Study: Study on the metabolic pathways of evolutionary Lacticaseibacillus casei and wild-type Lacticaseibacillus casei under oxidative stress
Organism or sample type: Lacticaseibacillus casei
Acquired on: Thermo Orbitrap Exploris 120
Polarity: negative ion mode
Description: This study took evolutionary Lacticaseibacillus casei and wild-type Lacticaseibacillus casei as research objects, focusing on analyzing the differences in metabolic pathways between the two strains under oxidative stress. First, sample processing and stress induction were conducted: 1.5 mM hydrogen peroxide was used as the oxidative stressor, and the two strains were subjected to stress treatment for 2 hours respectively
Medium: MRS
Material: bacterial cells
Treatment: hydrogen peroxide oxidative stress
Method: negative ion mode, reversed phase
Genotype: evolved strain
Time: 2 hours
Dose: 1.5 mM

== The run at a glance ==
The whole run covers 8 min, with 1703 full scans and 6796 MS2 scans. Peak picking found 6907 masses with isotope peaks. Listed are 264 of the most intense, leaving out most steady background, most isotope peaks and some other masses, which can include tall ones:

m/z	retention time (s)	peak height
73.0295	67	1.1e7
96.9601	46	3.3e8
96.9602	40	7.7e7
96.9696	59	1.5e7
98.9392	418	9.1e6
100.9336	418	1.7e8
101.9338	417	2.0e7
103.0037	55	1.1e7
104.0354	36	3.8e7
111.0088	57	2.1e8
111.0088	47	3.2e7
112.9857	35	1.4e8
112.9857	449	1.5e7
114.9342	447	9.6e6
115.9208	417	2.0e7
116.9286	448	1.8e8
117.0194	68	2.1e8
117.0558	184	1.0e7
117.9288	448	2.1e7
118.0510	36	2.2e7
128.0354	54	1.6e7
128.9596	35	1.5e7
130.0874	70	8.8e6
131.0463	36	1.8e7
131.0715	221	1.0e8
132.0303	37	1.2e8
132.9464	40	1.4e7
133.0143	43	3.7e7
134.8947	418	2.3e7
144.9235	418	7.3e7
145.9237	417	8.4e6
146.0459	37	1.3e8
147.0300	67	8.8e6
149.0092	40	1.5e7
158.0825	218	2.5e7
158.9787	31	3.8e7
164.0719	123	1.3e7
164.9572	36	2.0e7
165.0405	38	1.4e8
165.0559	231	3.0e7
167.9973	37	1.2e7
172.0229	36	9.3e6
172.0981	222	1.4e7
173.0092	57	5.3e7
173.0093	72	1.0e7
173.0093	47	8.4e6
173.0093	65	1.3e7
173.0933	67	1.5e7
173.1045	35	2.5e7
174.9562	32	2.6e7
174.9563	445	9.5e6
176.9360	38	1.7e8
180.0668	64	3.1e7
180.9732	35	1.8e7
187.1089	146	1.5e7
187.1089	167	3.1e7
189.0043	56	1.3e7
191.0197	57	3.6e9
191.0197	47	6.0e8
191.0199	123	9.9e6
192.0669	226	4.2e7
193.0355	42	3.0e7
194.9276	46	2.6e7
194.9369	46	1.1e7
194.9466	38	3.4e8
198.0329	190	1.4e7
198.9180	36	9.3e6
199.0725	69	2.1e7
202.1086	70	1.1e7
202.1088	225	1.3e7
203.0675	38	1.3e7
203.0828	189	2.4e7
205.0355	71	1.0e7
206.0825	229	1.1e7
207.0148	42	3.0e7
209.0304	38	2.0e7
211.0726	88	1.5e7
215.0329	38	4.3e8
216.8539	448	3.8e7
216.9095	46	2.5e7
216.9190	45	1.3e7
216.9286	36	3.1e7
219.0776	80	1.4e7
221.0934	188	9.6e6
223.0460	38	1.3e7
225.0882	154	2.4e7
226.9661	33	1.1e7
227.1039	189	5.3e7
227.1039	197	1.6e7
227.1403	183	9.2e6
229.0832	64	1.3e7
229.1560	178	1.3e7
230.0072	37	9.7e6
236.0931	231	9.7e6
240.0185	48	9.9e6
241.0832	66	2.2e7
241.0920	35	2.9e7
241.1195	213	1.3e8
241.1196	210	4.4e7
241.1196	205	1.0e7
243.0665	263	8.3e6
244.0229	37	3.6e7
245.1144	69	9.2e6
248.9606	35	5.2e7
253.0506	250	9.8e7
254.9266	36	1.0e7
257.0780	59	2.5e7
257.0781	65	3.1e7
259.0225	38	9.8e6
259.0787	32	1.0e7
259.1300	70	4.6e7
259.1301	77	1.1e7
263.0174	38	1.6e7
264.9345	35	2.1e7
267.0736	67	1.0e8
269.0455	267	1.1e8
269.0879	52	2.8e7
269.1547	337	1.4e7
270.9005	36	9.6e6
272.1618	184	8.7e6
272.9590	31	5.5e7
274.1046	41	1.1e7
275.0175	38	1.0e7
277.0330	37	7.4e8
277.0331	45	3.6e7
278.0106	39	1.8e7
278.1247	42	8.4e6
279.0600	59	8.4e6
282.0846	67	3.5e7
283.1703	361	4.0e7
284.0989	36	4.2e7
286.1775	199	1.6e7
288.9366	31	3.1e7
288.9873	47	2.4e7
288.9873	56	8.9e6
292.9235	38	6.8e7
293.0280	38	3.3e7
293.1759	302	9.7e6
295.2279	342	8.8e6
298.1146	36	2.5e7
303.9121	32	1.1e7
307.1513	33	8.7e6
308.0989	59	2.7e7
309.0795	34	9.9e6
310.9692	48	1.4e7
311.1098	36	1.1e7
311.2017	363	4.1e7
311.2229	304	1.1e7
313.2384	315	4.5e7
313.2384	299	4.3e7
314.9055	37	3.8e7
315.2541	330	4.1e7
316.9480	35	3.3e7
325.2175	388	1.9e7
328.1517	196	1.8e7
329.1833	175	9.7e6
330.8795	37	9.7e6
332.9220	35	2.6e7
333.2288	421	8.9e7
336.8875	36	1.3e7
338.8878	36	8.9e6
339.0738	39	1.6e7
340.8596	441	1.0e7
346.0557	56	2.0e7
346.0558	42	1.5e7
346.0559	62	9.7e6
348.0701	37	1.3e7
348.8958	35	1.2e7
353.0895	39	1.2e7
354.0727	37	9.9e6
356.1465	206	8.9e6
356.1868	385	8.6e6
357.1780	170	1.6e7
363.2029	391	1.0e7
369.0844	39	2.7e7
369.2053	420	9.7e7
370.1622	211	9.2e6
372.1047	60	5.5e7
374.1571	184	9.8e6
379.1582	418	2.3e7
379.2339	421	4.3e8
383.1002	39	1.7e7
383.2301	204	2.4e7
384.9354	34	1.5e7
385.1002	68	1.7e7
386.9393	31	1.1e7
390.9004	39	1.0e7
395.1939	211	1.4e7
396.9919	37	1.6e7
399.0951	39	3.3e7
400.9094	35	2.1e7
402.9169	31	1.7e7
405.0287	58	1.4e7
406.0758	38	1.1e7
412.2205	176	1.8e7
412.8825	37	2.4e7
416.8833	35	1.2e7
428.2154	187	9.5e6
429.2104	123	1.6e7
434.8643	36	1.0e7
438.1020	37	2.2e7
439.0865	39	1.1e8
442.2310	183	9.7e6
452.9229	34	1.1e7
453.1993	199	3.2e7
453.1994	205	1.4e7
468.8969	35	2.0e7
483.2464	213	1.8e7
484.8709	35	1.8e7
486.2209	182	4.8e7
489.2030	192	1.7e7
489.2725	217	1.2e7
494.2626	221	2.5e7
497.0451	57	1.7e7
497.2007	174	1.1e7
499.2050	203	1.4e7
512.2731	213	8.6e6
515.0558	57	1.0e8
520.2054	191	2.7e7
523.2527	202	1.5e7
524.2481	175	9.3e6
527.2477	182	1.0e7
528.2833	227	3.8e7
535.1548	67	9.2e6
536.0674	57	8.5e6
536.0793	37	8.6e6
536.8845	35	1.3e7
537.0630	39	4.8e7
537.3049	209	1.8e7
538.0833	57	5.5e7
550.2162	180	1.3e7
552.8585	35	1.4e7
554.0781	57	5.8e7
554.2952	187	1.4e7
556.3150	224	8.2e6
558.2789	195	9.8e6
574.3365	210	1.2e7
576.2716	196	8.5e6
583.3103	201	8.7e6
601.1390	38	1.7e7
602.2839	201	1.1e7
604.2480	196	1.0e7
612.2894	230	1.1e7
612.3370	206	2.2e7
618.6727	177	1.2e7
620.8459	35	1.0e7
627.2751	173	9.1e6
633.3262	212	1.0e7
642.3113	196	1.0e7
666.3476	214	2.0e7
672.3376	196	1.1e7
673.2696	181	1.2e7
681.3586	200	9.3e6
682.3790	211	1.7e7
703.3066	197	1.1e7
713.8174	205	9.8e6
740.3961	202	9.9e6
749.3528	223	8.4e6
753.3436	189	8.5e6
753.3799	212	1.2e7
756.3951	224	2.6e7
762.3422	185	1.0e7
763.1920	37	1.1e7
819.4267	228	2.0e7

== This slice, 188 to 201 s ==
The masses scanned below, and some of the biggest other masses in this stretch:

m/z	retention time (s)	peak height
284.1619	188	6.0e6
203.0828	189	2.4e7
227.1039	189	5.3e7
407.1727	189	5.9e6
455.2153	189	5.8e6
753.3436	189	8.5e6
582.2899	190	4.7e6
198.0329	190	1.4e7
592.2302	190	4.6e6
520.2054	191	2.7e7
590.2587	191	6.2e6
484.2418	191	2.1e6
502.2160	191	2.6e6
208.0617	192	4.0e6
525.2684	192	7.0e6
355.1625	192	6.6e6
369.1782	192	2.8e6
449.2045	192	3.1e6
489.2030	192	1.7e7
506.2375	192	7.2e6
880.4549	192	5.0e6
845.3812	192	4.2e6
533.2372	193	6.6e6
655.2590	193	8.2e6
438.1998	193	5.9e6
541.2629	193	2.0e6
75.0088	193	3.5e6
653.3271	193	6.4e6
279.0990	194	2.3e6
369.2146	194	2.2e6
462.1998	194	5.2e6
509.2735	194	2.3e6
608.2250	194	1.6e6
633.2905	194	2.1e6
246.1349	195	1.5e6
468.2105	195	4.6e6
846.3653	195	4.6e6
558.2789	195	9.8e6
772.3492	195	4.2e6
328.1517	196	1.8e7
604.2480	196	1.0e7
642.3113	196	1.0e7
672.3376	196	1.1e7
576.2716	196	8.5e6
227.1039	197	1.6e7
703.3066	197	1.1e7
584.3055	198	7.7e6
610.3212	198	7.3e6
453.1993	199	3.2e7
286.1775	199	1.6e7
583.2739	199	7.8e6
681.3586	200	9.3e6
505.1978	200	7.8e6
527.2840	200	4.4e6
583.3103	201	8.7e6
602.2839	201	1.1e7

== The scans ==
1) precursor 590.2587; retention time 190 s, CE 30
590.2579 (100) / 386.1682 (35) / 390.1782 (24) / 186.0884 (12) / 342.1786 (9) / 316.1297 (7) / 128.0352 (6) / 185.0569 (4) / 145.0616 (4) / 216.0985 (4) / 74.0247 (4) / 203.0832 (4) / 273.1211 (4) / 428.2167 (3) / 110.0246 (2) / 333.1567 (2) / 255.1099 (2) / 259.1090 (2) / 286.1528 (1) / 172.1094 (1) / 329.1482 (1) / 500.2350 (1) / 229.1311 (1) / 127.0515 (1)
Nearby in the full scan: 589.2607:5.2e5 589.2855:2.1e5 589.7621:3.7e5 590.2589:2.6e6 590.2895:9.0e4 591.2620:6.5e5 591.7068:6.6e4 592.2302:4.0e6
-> Likely formula C26H37N7O9 ([M-H]-, ion C26H36N7O9-).
Assigned peaks: 74.0247 C2H4NO2- | 110.0246 C5H4NO2- | 127.0515 C5H7N2O2- | 128.0352 C5H6NO3- | 145.0616 C5H9N2O3- | 172.1094 C7H14N3O2- | 185.0569 C7H9N2O4- | 186.0884 C7H12N3O3- | 203.0832 C11H11N2O2- | 216.0985 C8H14N3O4- | 229.1311 C9H17N4O3- | 255.1099 C10H15N4O4- | 259.1090 C14H15N2O3- | 273.1211 C10H17N4O5- | 286.1528 C11H20N5O4- | 316.1297 C16H18N3O4- | 342.1786 C14H24N5O5- | 386.1682 C15H24N5O7- | 590.2579 C26H36N7O9- precursor

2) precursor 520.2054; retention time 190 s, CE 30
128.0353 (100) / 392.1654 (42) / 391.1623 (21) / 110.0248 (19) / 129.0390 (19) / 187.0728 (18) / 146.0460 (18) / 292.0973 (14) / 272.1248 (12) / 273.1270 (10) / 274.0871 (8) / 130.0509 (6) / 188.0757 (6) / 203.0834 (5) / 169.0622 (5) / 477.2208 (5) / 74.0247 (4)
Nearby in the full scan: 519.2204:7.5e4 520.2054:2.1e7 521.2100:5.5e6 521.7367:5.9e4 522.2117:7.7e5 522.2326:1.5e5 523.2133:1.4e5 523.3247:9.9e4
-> The ion is C23H30N5O9-. Class: Carboxylic acids and derivatives.
Assigned peaks: 74.0247 C2H4NO2- | 110.0248 C5H4NO2- | 128.0353 C5H6NO3- | 130.0509 C5H8NO3- | 146.0460 C5H8NO4- | 169.0622 C7H9N2O3- | 187.0728 C7H11N2O4- | 203.0834 C11H11N2O2- | 272.1248 C11H18N3O5- | 274.0871 C18H12NO2- | 292.0973 C18H14NO3- | 391.1623 C18H23N4O6-

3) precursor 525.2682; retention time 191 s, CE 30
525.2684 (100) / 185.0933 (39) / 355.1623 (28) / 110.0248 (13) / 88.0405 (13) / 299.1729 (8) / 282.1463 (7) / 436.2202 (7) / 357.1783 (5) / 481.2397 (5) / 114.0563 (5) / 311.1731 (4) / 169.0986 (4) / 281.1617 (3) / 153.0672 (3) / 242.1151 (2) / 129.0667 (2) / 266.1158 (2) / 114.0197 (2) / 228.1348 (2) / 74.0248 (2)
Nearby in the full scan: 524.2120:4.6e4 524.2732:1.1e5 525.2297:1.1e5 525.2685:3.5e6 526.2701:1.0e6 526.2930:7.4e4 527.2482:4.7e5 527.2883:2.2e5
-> Likely formula C23H38N6O8 ([M-H]-, ion C23H37N6O8-).
Assigned peaks: 74.0248 C2H4NO2- | 88.0405 C3H6NO2- | 110.0248 C5H4NO2- | 114.0197 C4H4NO3- | 114.0563 C5H8NO2- | 129.0667 C5H9N2O2- | 153.0672 C7H9N2O2- | 169.0986 C8H13N2O2- | 185.0933 C8H13N2O3- | 228.1348 C10H18N3O3- | 242.1151 C10H16N3O4- | 282.1463 C13H20N3O4- | 299.1729 C13H23N4O4- | 311.1731 C14H23N4O4- | 355.1623 C15H23N4O6- | 357.1783 C15H25N4O6- | 436.2202 C20H30N5O6- | 525.2684 C23H37N6O8- precursor

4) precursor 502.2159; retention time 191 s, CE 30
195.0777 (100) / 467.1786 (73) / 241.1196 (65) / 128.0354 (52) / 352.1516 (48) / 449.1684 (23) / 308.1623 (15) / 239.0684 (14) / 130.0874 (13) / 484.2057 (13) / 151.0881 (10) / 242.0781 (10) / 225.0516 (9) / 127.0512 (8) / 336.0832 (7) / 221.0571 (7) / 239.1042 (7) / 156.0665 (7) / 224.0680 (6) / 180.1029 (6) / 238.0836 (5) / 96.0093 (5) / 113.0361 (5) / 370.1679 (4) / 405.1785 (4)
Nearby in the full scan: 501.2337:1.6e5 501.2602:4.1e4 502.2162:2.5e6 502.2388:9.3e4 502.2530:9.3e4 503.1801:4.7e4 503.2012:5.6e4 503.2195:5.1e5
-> The ion is C20H32N5O10-. Class: Polypeptides.
Assigned peaks: 96.0093 C4H2NO2- | 113.0361 C4H5N2O2- | 127.0512 C5H7N2O2- | 128.0354 C5H6NO3- | 130.0874 C6H12NO2- | 151.0881 C8H11N2O- | 156.0665 C7H10NO3- | 180.1029 C10H14NO2- | 195.0777 C9H11N2O3- | 221.0571 C10H9N2O4- | 224.0680 C9H10N3O4- | 225.0516 C9H9N2O5- | 238.0836 C10H12N3O4- | 239.0684 C10H11N2O5- | 239.1042 C11H15N2O4- | 241.1196 C11H17N2O4- | 242.0781 C9H12N3O5- | 308.1623 C15H22N3O4- | 352.1516 C16H22N3O6- | 405.1785 C19H25N4O6- | 449.1684 C20H25N4O8- | 467.1786 C20H27N4O9- | 484.2057 C20H30N5O9-

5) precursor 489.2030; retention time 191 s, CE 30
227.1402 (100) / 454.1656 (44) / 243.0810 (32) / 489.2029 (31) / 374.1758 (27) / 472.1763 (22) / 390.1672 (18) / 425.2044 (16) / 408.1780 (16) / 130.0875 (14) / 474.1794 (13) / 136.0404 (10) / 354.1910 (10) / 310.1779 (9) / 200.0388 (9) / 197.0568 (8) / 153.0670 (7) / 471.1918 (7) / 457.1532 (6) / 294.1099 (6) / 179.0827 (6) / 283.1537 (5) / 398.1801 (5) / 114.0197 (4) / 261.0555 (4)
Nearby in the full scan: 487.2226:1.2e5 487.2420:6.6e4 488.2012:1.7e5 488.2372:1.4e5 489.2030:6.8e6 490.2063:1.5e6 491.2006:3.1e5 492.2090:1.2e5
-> Likely formula C20H34N4O8S ([M-H]-, ion C20H33N4O8S-). Class: Polypeptides.
Assigned peaks: 114.0197 C4H4NO3- | 130.0875 C6H12NO2- | 136.0404 C7H6NO2- | 153.0670 C7H9N2O2- | 179.0827 C9H11N2O2- | 197.0568 C8H9N2O4- | 200.0388 C8H10NO3S- | 227.1402 C11H19N2O3- | 294.1099 C13H16N3O5- | 310.1779 C15H24N3O4- | 374.1758 C16H28N3O5S- | 390.1672 C19H24N3O6- | 408.1780 C19H26N3O7- | 425.2044 C19H29N4O7- | 454.1656 C20H28N3O7S- | 471.1918 C20H31N4O7S- | 472.1763 C20H30N3O8S- | 474.1794 C19H30N4O8S-• | 489.2029 C20H33N4O8S- precursor

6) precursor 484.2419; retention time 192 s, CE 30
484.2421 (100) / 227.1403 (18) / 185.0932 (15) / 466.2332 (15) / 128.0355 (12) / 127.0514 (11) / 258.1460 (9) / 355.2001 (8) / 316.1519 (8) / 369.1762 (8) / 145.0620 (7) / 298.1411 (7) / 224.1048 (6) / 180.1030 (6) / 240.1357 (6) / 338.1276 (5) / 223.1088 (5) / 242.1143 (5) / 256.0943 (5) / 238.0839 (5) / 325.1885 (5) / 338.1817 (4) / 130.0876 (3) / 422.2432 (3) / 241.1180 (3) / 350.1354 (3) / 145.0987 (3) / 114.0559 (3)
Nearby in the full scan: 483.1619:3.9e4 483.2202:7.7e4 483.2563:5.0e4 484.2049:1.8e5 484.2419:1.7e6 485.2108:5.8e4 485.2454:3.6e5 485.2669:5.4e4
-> Likely formula C21H35N5O8 ([M-H]-, ion C21H34N5O8-).
Assigned peaks: 114.0559 C5H8NO2- | 127.0514 C5H7N2O2- | 128.0355 C5H6NO3- | 130.0876 C6H12NO2- | 145.0620 C5H9N2O3- | 145.0987 C6H13N2O2- | 180.1030 C10H14NO2- | 185.0932 C8H13N2O3- | 223.1088 C11H15N2O3- | 224.1048 C10H14N3O3- | 227.1403 C11H19N2O3- | 238.0839 C10H12N3O4- | 240.1357 C11H18N3O3- | 241.1180 C9H15N5O3-• | 242.1143 C10H16N3O4- | 256.0943 C10H14N3O5- | 258.1460 C11H20N3O4- | 298.1411 C13H20N3O5- | 316.1519 C13H22N3O6- | 325.1885 C15H25N4O4- | 338.1276 C19H18N2O4-• | 338.1817 C14H28NO8- | 350.1354 C16H20N3O6- | 355.2001 C18H29NO6-• | 484.2421 C21H34N5O8- precursor

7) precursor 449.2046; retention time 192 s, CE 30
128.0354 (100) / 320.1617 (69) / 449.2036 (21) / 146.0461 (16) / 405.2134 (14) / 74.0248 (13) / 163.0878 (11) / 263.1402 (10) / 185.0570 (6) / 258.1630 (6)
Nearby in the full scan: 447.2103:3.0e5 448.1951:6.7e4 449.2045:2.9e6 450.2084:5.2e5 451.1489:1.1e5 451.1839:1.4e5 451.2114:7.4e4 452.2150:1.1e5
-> The ion is C21H29N4O7-. Class: Polypeptides.
Assigned peaks: 74.0248 C2H4NO2- | 128.0354 C5H6NO3- | 146.0461 C5H8NO4- | 163.0878 C9H11N2O- | 185.0570 C7H9N2O4- | 263.1402 C14H19N2O3- | 320.1617 C16H22N3O4- | 405.2134 C20H29N4O5- | 449.2036 C21H29N4O7- precursor

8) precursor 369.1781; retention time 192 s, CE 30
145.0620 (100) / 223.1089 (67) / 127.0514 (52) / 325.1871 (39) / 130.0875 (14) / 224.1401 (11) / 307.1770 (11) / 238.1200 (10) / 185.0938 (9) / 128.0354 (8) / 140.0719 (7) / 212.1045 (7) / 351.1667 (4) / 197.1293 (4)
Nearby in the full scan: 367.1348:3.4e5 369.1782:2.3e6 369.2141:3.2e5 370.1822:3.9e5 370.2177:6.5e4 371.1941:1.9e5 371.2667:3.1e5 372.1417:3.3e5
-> The ion is C16H25N4O6-.
Assigned peaks: 127.0514 C5H7N2O2- | 128.0354 C5H6NO3- | 130.0875 C6H12NO2- | 140.0719 C7H10NO2- | 145.0620 C5H9N2O3- | 185.0938 C8H13N2O3- | 197.1293 C10H17N2O2- | 212.1045 C9H14N3O3- | 223.1089 C11H15N2O3- | 224.1401 C11H18N3O2- | 238.1200 C11H16N3O3- | 307.1770 C15H23N4O3- | 351.1667 C16H23N4O5-

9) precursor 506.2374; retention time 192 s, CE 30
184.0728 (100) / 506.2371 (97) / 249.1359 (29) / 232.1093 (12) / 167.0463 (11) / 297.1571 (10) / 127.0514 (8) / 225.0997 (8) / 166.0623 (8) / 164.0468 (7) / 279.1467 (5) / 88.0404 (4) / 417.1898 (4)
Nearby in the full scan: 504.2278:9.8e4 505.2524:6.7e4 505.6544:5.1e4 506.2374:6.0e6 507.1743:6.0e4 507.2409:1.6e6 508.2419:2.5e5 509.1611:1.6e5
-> Likely formula C22H33N7O7 ([M-H]-, ion C22H32N7O7-). Class: Polypeptides.
Structure candidates for C22H33N7O7 [M-H]-, most likely first: CC(C)CC(NC(=O)CNC(=O)C1CCC(=O)N1)C(=O)NC(Cc1cnc[nH]1)C(=O)NC(C)C(=O)O (in silico), p=0.12 | CCC(C)C(NC(=O)CNC(=O)C1CCC(=O)N1)C(=O)NC(Cc1cnc[nH]1)C(=O)NC(C)C(=O)O (in silico), p=0.03 | none of these, p=0.85
Assigned peaks: 88.0404 C3H6NO2- | 127.0514 C5H7N2O2- | 164.0468 C7H6N3O2- | 166.0623 C7H8N3O2- | 167.0463 C7H7N2O3- | 184.0728 C7H10N3O3- | 225.0997 C9H13N4O3- | 232.1093 C12H14N3O2- | 249.1359 C12H17N4O2- | 279.1467 C13H19N4O3- | 297.1571 C13H21N4O4- | 417.1898 C19H25N6O5- | 506.2371 C22H32N7O7- precursor

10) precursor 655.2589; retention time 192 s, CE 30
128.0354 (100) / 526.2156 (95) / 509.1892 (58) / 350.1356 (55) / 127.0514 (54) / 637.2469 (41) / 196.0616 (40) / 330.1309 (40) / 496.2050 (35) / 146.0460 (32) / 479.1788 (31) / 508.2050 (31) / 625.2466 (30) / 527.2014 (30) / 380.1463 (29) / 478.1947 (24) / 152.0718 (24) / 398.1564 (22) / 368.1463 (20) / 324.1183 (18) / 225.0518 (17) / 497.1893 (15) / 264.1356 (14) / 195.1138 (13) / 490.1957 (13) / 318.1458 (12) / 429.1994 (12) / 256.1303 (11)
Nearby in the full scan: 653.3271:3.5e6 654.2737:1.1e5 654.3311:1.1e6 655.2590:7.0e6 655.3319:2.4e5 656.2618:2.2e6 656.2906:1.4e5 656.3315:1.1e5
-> Likely formula C27H40N6O13 ([M-H]-, ion C27H39N6O13-).
Structure candidates for C27H40N6O13 [M-H]-, most likely first: CC(C)C(NC(=O)C(CC(=O)O)NC(=O)C1CCC(=O)N1)C(=O)N1CCCC1C(=O)NC(CO)C(=O)NC(CCC(=O)O)C(=O)O (in silico), p=0.13 | none of these, p=0.87
Assigned peaks: 127.0514 C5H7N2O2- | 128.0354 C5H6NO3- | 146.0460 C5H8NO4- | 152.0718 C8H10NO2- | 195.1138 C10H15N2O2- | 196.0616 C9H10NO4- | 225.0518 C9H9N2O5- | 256.1303 C11H18N3O4- | 264.1356 C13H18N3O3- | 318.1458 C16H20N3O4- | 330.1309 C13H20N3O7- | 350.1356 C16H20N3O6- | 368.1463 C16H22N3O7- | 380.1463 C17H22N3O7- | 398.1564 C17H24N3O8- | 429.1994 C18H29N4O8- | 479.1788 C21H27N4O9- | 497.1893 C21H29N4O10- | 509.1892 C22H29N4O10- | 526.2156 C22H32N5O10- | 625.2466 C26H37N6O12- | 637.2469 C27H37N6O12-

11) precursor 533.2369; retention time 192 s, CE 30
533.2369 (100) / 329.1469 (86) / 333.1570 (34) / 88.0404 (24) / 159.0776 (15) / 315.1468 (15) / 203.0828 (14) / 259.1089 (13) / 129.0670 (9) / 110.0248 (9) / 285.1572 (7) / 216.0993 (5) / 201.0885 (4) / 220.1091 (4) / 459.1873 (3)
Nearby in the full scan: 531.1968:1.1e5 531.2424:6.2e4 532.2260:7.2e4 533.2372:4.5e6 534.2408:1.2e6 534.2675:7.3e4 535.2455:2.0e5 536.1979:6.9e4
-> Likely formula C24H34N6O8 ([M-H]-, ion C24H33N6O8-).
Structure candidates for C24H34N6O8 [M-H]-, most likely first: CC(NC(=O)C(C)NC(=O)CNC(=O)C1CC(O)CN1C(=O)C(Cc1ccccc1)NC(=O)CN)C(=O)O (in silico), p=0.17 | none of these, p=0.83
Assigned peaks: 88.0404 C3H6NO2- | 110.0248 C5H4NO2- | 129.0670 C5H9N2O2- | 159.0776 C6H11N2O3- | 201.0885 C8H13N2O4- | 203.0828 C11H11N2O2- | 216.0993 C8H14N3O4- | 220.1091 C11H14N3O2- | 259.1089 C14H15N2O3- | 285.1572 C12H21N4O4- | 315.1468 C16H19N4O3- | 329.1469 C13H21N4O6- | 333.1570 C16H21N4O4- | 459.1873 C22H27N4O7- | 533.2369 C24H33N6O8- precursor

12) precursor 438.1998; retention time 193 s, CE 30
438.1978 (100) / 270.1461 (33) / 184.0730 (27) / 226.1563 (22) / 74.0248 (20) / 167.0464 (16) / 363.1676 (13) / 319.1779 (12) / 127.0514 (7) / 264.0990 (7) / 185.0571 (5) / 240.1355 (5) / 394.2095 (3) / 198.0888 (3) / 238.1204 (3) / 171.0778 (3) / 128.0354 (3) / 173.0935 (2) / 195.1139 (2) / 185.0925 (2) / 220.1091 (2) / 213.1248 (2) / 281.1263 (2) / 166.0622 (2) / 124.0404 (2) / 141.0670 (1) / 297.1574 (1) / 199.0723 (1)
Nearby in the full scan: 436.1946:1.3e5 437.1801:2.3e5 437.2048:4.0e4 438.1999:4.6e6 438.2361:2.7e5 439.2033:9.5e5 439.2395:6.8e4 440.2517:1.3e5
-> Likely formula C19H29N5O7 ([M-H]-, ion C19H28N5O7-).
Structure candidates for C19H29N5O7 [M-H]-, most likely first: CC(C)C(NC(=O)C1CCCN1C(=O)CNC(=O)C1CCC(=O)N1)C(=O)NCC(=O)O (in silico), p=0.12 | none of these, p=0.88
Assigned peaks: 74.0248 C2H4NO2- | 124.0404 C6H6NO2- | 127.0514 C5H7N2O2- | 128.0354 C5H6NO3- | 141.0670 C6H9N2O2- | 166.0622 C7H8N3O2- | 167.0464 C7H7N2O3- | 171.0778 C7H11N2O3- | 173.0935 C7H13N2O3- | 184.0730 C7H10N3O3- | 185.0571 C7H9N2O4- | 185.0925 C8H13N2O3- | 195.1139 C10H15N2O2- | 198.0888 C8H12N3O3- | 199.0723 C8H11N2O4- | 213.1248 C10H17N2O3- | 220.1091 C11H14N3O2- | 226.1563 C11H20N3O2- | 238.1204 C11H16N3O3- | 240.1355 C11H18N3O3- | 264.0990 C12H14N3O4- | 270.1461 C12H20N3O4- | 281.1263 C12H17N4O4- | 297.1574 C13H21N4O4- | 319.1779 C16H23N4O3- | 363.1676 C17H23N4O5- | 394.2095 C18H28N5O5- | 438.1978 C19H28N5O7- precursor

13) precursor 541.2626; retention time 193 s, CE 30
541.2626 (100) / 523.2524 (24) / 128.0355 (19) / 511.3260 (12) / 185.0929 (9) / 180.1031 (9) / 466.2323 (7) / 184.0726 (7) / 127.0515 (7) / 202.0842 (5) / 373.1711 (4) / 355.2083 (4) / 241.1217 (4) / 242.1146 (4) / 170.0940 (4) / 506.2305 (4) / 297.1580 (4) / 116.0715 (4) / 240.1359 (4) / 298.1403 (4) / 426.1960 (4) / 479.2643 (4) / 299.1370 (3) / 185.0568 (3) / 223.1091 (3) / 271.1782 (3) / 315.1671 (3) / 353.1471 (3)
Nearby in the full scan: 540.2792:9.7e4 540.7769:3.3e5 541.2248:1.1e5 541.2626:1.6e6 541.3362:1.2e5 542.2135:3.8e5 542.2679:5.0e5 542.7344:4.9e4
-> The ion is C23H37N6O9-. Class: Polypeptides.
Assigned peaks: 116.0715 C5H10NO2- | 127.0515 C5H7N2O2- | 128.0355 C5H6NO3- | 170.0940 C7H12N3O2- | 180.1031 C10H14NO2- | 184.0726 C7H10N3O3- | 185.0568 C7H9N2O4- | 185.0929 C8H13N2O3- | 202.0842 C7H12N3O4- | 223.1091 C11H15N2O3- | 240.1359 C11H18N3O3- | 242.1146 C10H16N3O4- | 271.1782 C12H23N4O3- | 297.1580 C15H23NO5-• | 298.1403 C13H20N3O5- | 299.1370 C12H19N4O5- | 353.1471 C15H21N4O6- | 355.2083 C14H31N2O8- | 523.2524 C23H35N6O8- | 541.2626 C23H37N6O9- precursor

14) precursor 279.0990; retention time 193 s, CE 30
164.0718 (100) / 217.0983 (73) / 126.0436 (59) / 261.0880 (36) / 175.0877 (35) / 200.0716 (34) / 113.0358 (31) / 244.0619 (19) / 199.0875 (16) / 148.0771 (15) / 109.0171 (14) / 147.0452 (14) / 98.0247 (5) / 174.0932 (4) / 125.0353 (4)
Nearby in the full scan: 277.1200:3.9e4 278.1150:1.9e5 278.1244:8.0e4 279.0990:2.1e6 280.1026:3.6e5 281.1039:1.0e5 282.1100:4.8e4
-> [M-H]- of Asp-Phe (C13H16N2O5); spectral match. N(C(=O)C(N)CC(=O)O)C(Cc1ccccc1)C(=O)O Isomers are not excluded. Compound class: Organic acids and derivatives > Carboxylic acids and derivatives.
Assigned peaks: 98.0247 C4H4NO2- | 109.0171 C5H3NO2-• | 113.0358 C4H5N2O2- | 126.0436 C5H6N2O2-• | 147.0452 C9H7O2- from *C(Cc1ccccc1)C(=O)O | 148.0771 C9H10NO- | 164.0718 C9H10NO2- from *NC(Cc1ccccc1)C(=O)O | 174.0932 C11H12NO- | 175.0877 C10H11N2O- | 199.0875 C12H11N2O- | 200.0716 C12H10NO2- | 217.0983 C12H13N2O2- | 244.0619 C13H10NO4- | 261.0880 C13H13N2O4-

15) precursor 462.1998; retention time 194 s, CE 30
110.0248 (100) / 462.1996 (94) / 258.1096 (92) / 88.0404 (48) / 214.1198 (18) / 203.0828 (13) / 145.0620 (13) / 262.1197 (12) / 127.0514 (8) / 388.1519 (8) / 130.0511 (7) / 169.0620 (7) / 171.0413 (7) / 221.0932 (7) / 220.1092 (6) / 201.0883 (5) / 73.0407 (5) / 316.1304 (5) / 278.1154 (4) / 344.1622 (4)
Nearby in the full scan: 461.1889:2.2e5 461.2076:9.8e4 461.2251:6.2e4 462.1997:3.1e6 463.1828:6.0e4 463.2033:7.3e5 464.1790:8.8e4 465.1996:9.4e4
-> Likely formula C21H29N5O7 ([M-H]-, ion C21H28N5O7-). Class: Carboxylic acids and derivatives.
Structure candidates for C21H29N5O7 [M-H]-, most likely first: CC(NC(=O)CNC(=O)C1CC(O)CN1C(=O)C(Cc1ccccc1)NC(=O)CN)C(=O)O (in silico), p=0.21 | none of these, p=0.79
Assigned peaks: 73.0407 C2H5N2O- | 88.0404 C3H6NO2- | 110.0248 C5H4NO2- | 127.0514 C5H7N2O2- | 130.0511 C5H8NO3- | 145.0620 C5H9N2O3- | 169.0620 C7H9N2O3- | 171.0413 C6H7N2O4- | 201.0883 C8H13N2O4- | 203.0828 C11H11N2O2- | 214.1198 C9H16N3O3- | 220.1092 C11H14N3O2- | 221.0932 C11H13N2O3- | 258.1096 C10H16N3O5- | 262.1197 C13H16N3O3- | 278.1154 C13H16N3O4- | 316.1304 C16H18N3O4- | 344.1622 C18H22N3O4- | 388.1519 C19H22N3O6- | 462.1996 C21H28N5O7- precursor

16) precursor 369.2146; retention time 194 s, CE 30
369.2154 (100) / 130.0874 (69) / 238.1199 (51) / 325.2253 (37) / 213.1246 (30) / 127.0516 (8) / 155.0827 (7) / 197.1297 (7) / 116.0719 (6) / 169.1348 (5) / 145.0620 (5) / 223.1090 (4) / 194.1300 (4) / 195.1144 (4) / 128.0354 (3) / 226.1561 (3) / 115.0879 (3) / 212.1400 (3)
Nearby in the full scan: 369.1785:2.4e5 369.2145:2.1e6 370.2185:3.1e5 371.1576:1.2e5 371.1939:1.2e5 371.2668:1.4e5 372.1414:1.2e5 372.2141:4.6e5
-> The ion is C17H29N4O5-.
Assigned peaks: 115.0879 C5H11N2O- | 116.0719 C5H10NO2- | 127.0516 C5H7N2O2- | 128.0354 C5H6NO3- | 130.0874 C6H12NO2- | 145.0620 C5H9N2O3- | 155.0827 C7H11N2O2- | 169.1348 C9H17N2O- | 194.1300 C10H16N3O- | 195.1144 C10H15N2O2- | 197.1297 C10H17N2O2- | 212.1400 C10H18N3O2- | 213.1246 C10H17N2O3- | 223.1090 C11H15N2O3- | 226.1561 C11H20N3O2- | 238.1199 C11H16N3O3- | 325.2253 C16H29N4O3- | 369.2154 C17H29N4O5- precursor

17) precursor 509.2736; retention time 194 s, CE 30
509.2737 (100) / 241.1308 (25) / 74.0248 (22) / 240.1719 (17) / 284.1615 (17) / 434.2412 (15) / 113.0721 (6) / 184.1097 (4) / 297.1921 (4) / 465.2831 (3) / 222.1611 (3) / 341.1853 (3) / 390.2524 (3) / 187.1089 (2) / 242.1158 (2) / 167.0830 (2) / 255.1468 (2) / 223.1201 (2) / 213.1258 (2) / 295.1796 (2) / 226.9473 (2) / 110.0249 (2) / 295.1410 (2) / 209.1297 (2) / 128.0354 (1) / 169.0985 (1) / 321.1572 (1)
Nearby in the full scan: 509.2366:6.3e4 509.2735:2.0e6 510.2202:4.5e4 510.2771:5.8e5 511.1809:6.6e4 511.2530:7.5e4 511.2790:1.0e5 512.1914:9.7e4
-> Likely formula C23H38N6O7 ([M-H]-, ion C23H37N6O7-).
Assigned peaks: 74.0248 C2H4NO2- | 110.0249 C5H4NO2- | 113.0721 C5H9N2O- | 128.0354 C5H6NO3- | 167.0830 C8H11N2O2- | 169.0985 C8H13N2O2- | 184.1097 C8H14N3O2- | 187.1089 C8H15N2O3- | 209.1297 C11H17N2O2- | 222.1611 C12H20N3O- | 223.1201 C10H15N4O2- | 240.1719 C12H22N3O2- | 241.1308 C10H17N4O3- | 255.1468 C11H19N4O3- | 284.1615 C13H22N3O4- | 295.1410 C13H19N4O4- | 297.1921 C13H29O7- | 321.1572 C15H21N4O4- | 434.2412 C21H32N5O5- | 465.2831 C22H37N6O5- | 509.2737 C23H37N6O7- precursor

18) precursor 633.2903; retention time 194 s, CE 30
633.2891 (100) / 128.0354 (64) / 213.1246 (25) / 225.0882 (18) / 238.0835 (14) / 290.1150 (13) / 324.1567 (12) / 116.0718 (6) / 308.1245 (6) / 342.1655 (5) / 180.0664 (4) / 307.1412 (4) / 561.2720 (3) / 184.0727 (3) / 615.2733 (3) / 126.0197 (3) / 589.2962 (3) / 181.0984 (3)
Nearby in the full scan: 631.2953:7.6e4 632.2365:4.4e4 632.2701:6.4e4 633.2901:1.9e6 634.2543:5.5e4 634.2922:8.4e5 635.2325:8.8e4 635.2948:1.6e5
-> Likely formula C29H42N6O10 ([M-H]-, ion C29H41N6O10-).
Structure candidates for C29H42N6O10 [M-H]-, most likely first: CC(C)C(NC(=O)C1CCCN1C(=O)C(CCC(=O)O)NC(=O)C(CCC(N)=O)NC(=O)C(N)Cc1ccc(O)cc1)C(=O)O (in silico), p=0.14 | none of these, p=0.86
Assigned peaks: 116.0718 C5H10NO2- | 126.0197 C5H4NO3- | 128.0354 C5H6NO3- | 180.0664 C9H10NO3- | 181.0984 C9H13N2O2- | 184.0727 C7H10N3O3- | 213.1246 C10H17N2O3- | 225.0882 C10H13N2O4- | 238.0835 C10H12N3O4- | 290.1150 C14H16N3O4- | 307.1412 C14H19N4O4- | 308.1245 C14H18N3O5- | 324.1567 C15H22N3O5- | 633.2891 C29H41N6O10- precursor

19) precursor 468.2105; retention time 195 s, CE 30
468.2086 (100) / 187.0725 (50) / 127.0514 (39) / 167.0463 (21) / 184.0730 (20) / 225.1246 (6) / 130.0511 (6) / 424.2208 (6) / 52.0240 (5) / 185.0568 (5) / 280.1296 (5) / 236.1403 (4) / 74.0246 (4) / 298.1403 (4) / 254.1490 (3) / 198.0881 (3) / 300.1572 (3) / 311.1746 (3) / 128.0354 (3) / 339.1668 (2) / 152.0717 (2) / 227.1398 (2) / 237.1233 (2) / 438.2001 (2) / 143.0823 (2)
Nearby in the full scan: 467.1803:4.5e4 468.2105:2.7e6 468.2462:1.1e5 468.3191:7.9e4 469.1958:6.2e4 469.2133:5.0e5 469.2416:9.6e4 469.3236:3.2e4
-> Likely formula C20H31N5O8 ([M-H]-, ion C20H30N5O8-).
Assigned peaks: 74.0246 C2H4NO2- | 127.0514 C5H7N2O2- | 128.0354 C5H6NO3- | 130.0511 C5H8NO3- | 143.0823 C6H11N2O2- | 152.0717 C8H10NO2- | 167.0463 C7H7N2O3- | 184.0730 C7H10N3O3- | 185.0568 C7H9N2O4- | 187.0725 C7H11N2O4- | 198.0881 C8H12N3O3- | 225.1246 C11H17N2O3- | 227.1398 C11H19N2O3- | 236.1403 C12H18N3O2- | 280.1296 C13H18N3O4- | 298.1403 C13H20N3O5- | 300.1572 C13H22N3O5- | 339.1668 C15H23N4O5- | 424.2208 C19H30N5O6- | 438.2001 C19H28N5O7- | 468.2086 C20H30N5O8- precursor

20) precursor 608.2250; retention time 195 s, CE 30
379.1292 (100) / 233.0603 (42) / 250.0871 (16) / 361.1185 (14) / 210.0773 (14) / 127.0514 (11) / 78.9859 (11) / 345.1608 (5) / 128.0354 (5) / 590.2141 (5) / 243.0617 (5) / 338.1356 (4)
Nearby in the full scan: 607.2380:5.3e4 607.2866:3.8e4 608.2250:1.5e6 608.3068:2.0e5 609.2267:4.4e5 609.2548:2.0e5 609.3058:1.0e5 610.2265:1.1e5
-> Ranked ion formulas (unconfirmed): C31H34N3O10- 0.63. Top candidate: [M-H]- of C31H35N3O10. Under C31H34N3O10-: peaks explained: 590.2141 C31H32N3O9-, 379.1292 C21H19N2O5-, 361.1185 C21H17N2O4-, 345.1608 C22H21N2O2-, 338.1356 C15H20N3O6-, 250.0871 C16H12NO2-, 243.0617 C9H11N2O6-, 233.0603 C16H9O2-, 210.0773 C10H12NO4-, 128.0354 C5H6NO3-, 127.0514 C5H7N2O2-.

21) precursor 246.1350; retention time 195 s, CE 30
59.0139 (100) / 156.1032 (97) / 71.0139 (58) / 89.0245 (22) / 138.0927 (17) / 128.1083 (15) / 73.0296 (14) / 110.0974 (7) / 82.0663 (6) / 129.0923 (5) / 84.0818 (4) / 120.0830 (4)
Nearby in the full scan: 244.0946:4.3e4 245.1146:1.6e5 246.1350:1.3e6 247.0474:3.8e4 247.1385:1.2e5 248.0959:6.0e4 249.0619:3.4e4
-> The ion is C11H20NO5-.
Assigned peaks: 59.0139 C2H3O2- | 71.0139 C3H3O2- | 73.0296 C3H5O2- | 82.0663 C5H8N- | 84.0818 C5H10N- | 89.0245 C3H5O3- | 110.0974 C7H12N- | 128.1083 C7H14NO- | 129.0923 C7H13O2- | 138.0927 C8H12NO- | 156.1032 C8H14NO2-

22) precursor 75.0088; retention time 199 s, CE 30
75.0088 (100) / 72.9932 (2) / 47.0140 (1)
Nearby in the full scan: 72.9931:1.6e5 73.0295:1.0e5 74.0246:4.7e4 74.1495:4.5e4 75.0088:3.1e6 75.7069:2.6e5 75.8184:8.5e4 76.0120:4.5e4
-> The ion is C2H3O3-. May be an in-source fragment.

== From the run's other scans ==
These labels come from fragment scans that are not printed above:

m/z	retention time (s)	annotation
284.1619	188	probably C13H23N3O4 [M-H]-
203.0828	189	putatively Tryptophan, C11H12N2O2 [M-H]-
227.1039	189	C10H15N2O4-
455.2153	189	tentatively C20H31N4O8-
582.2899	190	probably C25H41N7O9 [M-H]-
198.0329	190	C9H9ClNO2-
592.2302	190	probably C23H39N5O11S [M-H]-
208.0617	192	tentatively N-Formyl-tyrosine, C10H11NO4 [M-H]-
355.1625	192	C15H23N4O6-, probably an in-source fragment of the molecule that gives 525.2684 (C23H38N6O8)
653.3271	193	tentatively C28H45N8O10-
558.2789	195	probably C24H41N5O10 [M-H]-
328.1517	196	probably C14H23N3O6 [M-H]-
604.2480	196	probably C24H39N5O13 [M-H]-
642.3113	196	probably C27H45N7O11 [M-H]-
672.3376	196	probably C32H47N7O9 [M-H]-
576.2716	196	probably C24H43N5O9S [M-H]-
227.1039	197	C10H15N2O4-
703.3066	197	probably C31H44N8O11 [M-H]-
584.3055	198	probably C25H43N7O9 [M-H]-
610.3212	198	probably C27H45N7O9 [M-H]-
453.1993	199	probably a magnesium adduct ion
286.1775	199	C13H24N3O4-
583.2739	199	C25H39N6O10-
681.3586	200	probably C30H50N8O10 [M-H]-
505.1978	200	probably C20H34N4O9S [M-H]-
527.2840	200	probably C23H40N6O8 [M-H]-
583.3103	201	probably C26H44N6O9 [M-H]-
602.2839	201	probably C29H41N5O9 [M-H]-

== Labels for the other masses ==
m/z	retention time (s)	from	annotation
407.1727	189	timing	probably [2M-H]- of the molecule that gives 203.0828 (putatively Tryptophan)
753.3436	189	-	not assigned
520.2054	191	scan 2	C23H30N5O9-
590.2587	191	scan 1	probably C26H37N7O9 [M-H]-
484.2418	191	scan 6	probably C21H35N5O8 [M-H]-
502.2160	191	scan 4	C20H32N5O10-
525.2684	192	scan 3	probably C23H38N6O8 [M-H]-
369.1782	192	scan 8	C16H25N4O6-
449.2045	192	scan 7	C21H29N4O7-
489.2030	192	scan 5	probably C20H34N4O8S [M-H]-
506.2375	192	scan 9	probably C22H33N7O7 [M-H]-
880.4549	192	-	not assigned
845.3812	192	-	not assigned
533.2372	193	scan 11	probably C24H34N6O8 [M-H]-
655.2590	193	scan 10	probably C27H40N6O13 [M-H]-
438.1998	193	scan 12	probably C19H29N5O7 [M-H]-
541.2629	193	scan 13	C23H37N6O9-
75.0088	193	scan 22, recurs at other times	probably C2H3O3- (perhaps background, or a peak's tail)
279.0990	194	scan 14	putatively Asp-Phe, C13H16N2O5 [M-H]-
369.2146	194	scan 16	C17H29N4O5-
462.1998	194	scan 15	probably C21H29N5O7 [M-H]-
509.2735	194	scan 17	probably C23H38N6O7 [M-H]-
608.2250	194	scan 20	not assigned
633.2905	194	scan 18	probably C29H42N6O10 [M-H]-
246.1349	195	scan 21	C11H20NO5-
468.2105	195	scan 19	probably C20H31N5O8 [M-H]-
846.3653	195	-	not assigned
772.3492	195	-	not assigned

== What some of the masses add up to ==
- At 189 s, 2 masses probably come from one molecule, putatively Tryptophan (C11H12N2O2): 203.0828 [M-H]- and 407.1727 [2M-H]-.
- At 192 s, 2 masses probably come from one molecule, C23H38N6O8: 525.2684 [M-H]- and 355.1625 fragment.